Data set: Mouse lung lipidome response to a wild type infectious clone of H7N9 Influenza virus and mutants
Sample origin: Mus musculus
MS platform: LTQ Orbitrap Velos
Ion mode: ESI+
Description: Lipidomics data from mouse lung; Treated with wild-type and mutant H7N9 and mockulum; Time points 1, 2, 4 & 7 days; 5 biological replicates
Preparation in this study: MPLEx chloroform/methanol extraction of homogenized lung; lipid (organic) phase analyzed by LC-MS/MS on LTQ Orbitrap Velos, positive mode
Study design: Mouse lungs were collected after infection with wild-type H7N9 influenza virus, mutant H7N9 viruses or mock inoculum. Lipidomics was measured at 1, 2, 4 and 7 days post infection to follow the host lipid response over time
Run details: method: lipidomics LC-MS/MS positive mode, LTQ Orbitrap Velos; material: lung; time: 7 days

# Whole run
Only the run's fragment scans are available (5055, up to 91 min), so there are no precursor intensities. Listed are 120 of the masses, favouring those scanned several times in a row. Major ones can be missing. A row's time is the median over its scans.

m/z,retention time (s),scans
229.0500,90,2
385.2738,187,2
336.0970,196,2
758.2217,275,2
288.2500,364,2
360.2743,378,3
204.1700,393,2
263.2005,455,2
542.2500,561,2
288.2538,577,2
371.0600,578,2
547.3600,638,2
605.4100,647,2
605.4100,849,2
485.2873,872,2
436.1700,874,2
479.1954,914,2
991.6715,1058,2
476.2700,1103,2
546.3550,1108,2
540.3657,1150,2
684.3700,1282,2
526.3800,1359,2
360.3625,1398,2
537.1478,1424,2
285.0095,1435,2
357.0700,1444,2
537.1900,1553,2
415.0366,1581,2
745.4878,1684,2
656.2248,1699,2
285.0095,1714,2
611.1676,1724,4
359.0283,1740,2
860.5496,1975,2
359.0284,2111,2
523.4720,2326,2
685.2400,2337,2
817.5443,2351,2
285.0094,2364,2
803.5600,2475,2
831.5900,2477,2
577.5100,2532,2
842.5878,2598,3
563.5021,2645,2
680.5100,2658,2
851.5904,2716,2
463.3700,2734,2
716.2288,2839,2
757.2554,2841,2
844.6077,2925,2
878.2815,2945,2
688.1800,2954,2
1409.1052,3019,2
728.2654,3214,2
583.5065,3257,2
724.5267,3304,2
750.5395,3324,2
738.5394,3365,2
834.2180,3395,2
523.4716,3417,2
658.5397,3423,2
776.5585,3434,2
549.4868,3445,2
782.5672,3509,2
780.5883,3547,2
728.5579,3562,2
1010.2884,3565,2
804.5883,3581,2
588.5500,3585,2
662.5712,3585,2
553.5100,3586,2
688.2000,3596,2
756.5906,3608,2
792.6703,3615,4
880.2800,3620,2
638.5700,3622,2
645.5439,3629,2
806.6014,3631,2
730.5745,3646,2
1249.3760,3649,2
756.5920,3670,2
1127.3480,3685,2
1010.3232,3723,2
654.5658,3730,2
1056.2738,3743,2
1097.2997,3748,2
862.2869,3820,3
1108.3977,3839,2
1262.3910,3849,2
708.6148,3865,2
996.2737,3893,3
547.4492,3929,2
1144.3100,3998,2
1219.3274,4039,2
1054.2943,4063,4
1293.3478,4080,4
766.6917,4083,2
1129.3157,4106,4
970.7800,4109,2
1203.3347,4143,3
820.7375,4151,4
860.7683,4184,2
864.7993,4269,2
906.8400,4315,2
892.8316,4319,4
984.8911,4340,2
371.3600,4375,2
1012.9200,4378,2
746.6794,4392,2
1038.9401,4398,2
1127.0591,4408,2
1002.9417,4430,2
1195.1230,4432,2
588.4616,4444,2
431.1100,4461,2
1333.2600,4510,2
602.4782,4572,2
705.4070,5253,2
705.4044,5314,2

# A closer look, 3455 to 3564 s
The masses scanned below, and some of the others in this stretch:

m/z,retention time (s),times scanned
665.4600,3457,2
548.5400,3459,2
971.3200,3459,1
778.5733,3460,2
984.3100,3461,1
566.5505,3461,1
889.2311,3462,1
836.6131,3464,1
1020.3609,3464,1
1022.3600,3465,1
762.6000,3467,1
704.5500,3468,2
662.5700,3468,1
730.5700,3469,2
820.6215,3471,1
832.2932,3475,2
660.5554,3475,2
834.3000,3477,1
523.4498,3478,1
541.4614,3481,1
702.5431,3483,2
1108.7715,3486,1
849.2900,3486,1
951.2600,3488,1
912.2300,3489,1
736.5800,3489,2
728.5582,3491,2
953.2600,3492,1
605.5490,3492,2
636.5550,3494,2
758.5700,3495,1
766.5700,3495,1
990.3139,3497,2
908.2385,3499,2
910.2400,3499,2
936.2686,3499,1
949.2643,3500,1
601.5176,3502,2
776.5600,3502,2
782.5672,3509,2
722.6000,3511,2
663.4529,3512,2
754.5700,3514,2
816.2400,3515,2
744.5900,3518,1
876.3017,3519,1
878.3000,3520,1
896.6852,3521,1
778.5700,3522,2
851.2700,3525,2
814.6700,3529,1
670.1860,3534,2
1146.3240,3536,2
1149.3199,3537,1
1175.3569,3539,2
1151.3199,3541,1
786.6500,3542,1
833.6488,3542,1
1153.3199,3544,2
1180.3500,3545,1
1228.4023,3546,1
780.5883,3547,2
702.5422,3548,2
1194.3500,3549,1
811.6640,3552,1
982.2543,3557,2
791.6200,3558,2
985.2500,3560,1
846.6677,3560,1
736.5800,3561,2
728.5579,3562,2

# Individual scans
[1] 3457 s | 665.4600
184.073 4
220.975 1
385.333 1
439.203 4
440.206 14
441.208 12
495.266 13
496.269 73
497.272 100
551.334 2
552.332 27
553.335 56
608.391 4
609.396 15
Tentative composition C42H64O4P+. The selected precursor is its M+2 isotope peak.

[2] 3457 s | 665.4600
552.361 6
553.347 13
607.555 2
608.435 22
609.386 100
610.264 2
Tentative composition C42H64O4P+. The selected precursor is its M+2 isotope peak.

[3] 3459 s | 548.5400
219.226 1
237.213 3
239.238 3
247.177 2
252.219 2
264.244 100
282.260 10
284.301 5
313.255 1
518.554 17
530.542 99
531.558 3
Composition C36H70NO2+; not identified further. This scan alone may not settle the call. Some main peaks are unassigned, so the spectrum may be mixed.

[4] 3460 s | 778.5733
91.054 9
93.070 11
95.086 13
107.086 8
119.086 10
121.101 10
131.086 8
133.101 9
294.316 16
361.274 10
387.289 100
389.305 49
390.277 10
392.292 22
C45H81NO7P+; most likely C45H80NO7P as [M+H]+. No structure assigned. Class: Glycerophospholipids.
Annotated peaks: 91.054 = C7H7+ | 93.070 = C7H9+ | 95.086 = C7H11+ | 107.086 = C8H11+ | 119.086 = C9H11+ | 121.101 = C9H13+ | 131.086 = C10H11+ | 133.101 = C10H13+ | 294.316 = C20H40N+ | 361.274 = C23H37O3+ | 387.289 = C25H39O3+ | 389.305 = C25H41O3+ | 390.277 = C20H41NO4P+ | 392.292 = C20H43NO4P+

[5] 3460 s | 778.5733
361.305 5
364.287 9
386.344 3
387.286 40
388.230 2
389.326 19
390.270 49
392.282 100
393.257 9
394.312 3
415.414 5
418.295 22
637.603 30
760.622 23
Tentative composition C45H81NO7P+.

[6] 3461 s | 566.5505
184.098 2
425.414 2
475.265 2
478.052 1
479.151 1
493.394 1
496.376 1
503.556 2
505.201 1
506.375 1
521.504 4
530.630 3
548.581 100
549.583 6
Tentative composition C36H72NO3+. This scan alone may not settle the call.

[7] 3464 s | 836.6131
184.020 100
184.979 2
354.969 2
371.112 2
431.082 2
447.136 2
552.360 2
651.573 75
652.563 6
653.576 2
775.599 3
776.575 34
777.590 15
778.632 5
Composition C46H88NNaO8P+; not identified further. Another ion of the same compound would help confirm this.

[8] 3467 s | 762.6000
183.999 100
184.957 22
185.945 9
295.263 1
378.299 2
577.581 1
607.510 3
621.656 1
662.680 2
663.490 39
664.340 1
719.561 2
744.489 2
Tentative composition C42H85NO8P+. This scan alone may not settle the call.

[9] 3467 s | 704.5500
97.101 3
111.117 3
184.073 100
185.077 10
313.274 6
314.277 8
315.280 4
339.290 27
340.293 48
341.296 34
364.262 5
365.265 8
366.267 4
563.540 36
Tentatively the lipid PE O-34:2 (C39H76NO7P, [M+H]+). The selected precursor is its M+2 isotope peak.

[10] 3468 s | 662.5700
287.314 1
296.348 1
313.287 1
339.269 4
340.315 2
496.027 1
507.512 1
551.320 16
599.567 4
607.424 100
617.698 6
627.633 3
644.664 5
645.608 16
Tentative composition C41H76NO5+. This scan alone may not settle the call. Some main peaks are unassigned, so the spectrum may be mixed.

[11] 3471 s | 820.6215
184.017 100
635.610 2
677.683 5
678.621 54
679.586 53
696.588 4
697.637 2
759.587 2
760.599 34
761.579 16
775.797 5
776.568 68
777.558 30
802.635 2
Composition C48H87NO7P+; not identified further. This scan alone may not settle the call.

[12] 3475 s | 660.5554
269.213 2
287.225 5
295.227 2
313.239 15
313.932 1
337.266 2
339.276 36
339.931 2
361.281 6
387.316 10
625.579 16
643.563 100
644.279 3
Tentative composition C41H74NO5+. This scan alone may not settle the call. Some main peaks are unassigned, so the spectrum may be mixed.

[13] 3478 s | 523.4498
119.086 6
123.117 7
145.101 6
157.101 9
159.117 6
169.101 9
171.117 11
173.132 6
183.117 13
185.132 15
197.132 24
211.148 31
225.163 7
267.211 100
Composition C36H59O2+; not identified further.
Annotated peaks: 119.086 = C9H11+ | 123.117 = C9H15+ | 145.101 = C11H13+ | 157.101 = C12H13+ | 159.117 = C12H15+ | 169.101 = C13H13+ | 171.117 = C13H15+ | 173.132 = C13H17+ | 183.117 = C14H15+ | 185.132 = C14H17+ | 197.132 = C15H17+ | 211.148 = C16H19+ | 225.163 = C17H21+ | 267.211 = C20H27+

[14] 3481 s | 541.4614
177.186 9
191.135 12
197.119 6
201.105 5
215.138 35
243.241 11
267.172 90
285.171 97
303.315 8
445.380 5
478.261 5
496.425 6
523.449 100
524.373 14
Composition C36H61O3+; not identified further. This scan alone may not settle the call.

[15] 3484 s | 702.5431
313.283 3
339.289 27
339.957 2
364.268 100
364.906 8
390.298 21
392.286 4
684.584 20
Tentative composition C39H77NO7P+. This scan alone may not settle the call.

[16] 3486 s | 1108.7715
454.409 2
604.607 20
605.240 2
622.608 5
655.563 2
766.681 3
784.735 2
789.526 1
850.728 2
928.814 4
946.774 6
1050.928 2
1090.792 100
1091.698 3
Tentative composition C58H110NO18+. Some main peaks are unassigned, so the spectrum may be mixed.

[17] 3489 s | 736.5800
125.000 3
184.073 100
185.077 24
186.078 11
Tentatively the lipid PC O-32:0;O (C40H82NO8P, [M+H]+).
Annotated peaks: 184.073 = C5H15NO4P+

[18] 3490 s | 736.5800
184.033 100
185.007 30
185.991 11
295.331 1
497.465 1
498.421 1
Tentative composition C40H83NO8P+. This scan alone may not settle the call.

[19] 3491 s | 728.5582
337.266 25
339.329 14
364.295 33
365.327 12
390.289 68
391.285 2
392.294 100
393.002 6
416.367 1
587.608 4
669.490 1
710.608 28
Tentative composition C41H79NO7P+. Class: Glycerophospholipids.

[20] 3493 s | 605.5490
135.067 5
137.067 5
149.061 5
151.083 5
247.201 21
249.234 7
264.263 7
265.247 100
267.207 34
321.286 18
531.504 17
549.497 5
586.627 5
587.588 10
Tentative composition C39H73O4+.

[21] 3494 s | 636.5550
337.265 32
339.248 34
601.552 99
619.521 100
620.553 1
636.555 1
Tentative composition C37H75NNaO5+. Another ion of the same compound would help confirm this.

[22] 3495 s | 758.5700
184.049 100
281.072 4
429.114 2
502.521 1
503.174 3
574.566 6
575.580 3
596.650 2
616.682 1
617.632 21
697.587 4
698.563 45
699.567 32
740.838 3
Tentative composition C42H81NO8P+.
Annotated peaks: 699.567 = C41H80O6P+

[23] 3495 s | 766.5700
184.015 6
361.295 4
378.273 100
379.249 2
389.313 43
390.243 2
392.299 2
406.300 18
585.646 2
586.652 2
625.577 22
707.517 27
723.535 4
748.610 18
Tentative composition C44H81NO7P+. Some main peaks are unassigned, so the spectrum may be mixed.

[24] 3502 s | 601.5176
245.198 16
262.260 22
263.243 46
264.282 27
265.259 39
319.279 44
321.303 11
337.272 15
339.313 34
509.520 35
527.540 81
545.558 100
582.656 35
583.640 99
Tentative composition C39H69O4+. Some main peaks are unassigned, so the spectrum may be mixed.

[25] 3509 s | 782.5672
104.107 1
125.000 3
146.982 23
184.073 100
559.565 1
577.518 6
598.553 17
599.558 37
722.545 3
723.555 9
Tentatively the lipid PC 36:4 (C44H80NO8P, [M+H]+). This scan alone may not settle the call.
Annotated peaks: 184.073 = C5H15NO4P+ | 577.518 = C37H69O4+ | 599.558 = C37H75O5+

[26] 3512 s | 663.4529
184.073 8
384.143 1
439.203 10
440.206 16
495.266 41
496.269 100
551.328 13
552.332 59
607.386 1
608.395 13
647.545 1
[M+H]+ of C42H63O4P; best candidate, uncertain: Tris(2,4-di-tert-butylphenyl)phosphate, CC(C)(C)c1ccc(OP(=O)(Oc2ccc(C(C)(C)C)cc2C(C)(C)C)Oc2ccc(C(C)(C)C)cc2C(C)(C)C)c(C(C)(C)C)c1.

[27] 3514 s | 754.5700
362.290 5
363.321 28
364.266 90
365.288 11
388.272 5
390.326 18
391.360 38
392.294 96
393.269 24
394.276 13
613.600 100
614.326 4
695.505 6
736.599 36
Tentative composition C43H81NO7P+. This scan alone may not settle the call.

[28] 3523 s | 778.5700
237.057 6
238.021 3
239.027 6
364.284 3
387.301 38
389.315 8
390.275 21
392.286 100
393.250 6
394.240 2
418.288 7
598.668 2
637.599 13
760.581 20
Tentative composition C45H81NO7P+. This scan alone may not settle the call.
Annotated peaks: 387.301 = C22H44O3P+ | 390.275 = C20H41NO4P+

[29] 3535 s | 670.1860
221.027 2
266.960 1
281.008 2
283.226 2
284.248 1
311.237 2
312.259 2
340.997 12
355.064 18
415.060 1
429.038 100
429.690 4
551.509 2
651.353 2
Reads as siloxane background ion. This scan alone may not settle the call.

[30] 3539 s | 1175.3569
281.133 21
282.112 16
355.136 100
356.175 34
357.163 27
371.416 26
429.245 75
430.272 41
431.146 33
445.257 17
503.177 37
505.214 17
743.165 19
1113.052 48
Tentative composition C56H64NaO26+.
Annotated peaks: 281.133 = C22H17+ | 355.136 = C15H24NaO8+ | 430.272 = C26H38O5+• | 431.146 = C24H24NaO6+

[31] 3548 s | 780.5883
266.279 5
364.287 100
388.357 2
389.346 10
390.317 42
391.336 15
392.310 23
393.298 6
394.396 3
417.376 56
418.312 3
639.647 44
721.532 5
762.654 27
Tentative composition C45H83NO7P+.
Annotated peaks: 390.317 = C28H40N+ | 391.336 = C29H43+

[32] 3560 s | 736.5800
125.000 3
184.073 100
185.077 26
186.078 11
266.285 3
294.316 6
Tentatively the lipid PC O-32:0;O (C40H82NO8P, [M+H]+).
Annotated peaks: 184.073 = C5H15NO4P+ | 294.316 = C20H40N+

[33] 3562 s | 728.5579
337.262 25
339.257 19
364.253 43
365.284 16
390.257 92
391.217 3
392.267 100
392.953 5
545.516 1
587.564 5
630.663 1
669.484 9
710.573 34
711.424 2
Tentative composition C41H79NO7P+. This scan alone may not settle the call.
Annotated peaks: 337.262 = C20H35NO3+• | 339.257 = C23H33NO+• | 365.284 = C26H37O+ | 669.484 = C38H70O7P+

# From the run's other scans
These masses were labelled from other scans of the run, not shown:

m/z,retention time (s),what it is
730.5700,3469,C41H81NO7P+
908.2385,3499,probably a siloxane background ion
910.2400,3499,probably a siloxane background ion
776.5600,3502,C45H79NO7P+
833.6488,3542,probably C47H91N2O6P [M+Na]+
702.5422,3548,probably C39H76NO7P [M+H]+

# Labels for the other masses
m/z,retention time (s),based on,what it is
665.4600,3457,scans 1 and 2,perhaps an isotope peak of C42H64O4P+
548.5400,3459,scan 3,probably C36H70NO2+ (the spectrum may be mixed)
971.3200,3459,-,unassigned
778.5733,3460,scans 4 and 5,probably C45H80NO7P [M+H]+
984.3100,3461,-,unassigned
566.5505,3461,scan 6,tentatively C36H72NO3+
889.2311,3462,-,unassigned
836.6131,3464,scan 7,probably C46H88NNaO8P+
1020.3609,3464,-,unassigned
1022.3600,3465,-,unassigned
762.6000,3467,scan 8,tentatively C42H85NO8P+
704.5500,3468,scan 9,perhaps an isotope peak of C39H77NO7P+
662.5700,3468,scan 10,tentatively C41H76NO5+ (the spectrum may be mixed)
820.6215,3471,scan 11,probably C48H87NO7P+
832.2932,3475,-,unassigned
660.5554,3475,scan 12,tentatively C41H74NO5+ (the spectrum may be mixed)
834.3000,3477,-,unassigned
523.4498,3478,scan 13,C36H59O2+
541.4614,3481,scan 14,probably C36H61O3+
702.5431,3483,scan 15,tentatively C39H77NO7P+
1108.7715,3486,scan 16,tentatively C58H110NO18+ (the spectrum may be mixed)
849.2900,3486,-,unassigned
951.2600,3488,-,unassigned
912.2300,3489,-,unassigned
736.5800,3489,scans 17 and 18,"tentatively PC O-32:0;O, C40H82NO8P [M+H]+"
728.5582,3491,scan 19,tentatively C41H79NO7P+
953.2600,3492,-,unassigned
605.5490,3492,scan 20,tentatively C39H73O4+
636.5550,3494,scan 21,tentatively C37H75NNaO5+
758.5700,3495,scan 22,tentatively C42H81NO8P+
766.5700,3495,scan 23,tentatively C44H81NO7P+ (the spectrum may be mixed)
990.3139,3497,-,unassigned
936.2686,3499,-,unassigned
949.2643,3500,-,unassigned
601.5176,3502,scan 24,tentatively C39H69O4+ (the spectrum may be mixed)
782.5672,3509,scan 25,"tentatively PC 36:4, C44H80NO8P [M+H]+"
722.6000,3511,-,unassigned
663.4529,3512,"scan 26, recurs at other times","tentatively Tris(2,4-di-tert-butylphenyl)phosphate, C42H63O4P [M+H]+, usually a lab contaminant (perhaps background, or a peak's tail)"
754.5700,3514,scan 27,tentatively C43H81NO7P+
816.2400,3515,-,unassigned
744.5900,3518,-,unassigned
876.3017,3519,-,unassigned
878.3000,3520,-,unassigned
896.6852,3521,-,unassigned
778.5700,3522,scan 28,tentatively C45H81NO7P+
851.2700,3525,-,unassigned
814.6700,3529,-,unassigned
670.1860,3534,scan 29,probably a siloxane background ion
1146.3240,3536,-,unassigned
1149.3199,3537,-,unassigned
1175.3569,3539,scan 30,tentatively C56H64NaO26+
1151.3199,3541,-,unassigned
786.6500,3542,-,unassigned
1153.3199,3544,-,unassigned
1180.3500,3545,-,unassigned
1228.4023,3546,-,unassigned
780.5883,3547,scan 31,tentatively C45H83NO7P+
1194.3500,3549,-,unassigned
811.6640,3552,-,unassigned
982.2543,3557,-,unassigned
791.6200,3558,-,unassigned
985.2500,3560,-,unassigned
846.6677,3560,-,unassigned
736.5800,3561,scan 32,"tentatively PC O-32:0;O, C40H82NO8P [M+H]+"
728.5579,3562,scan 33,tentatively C41H79NO7P+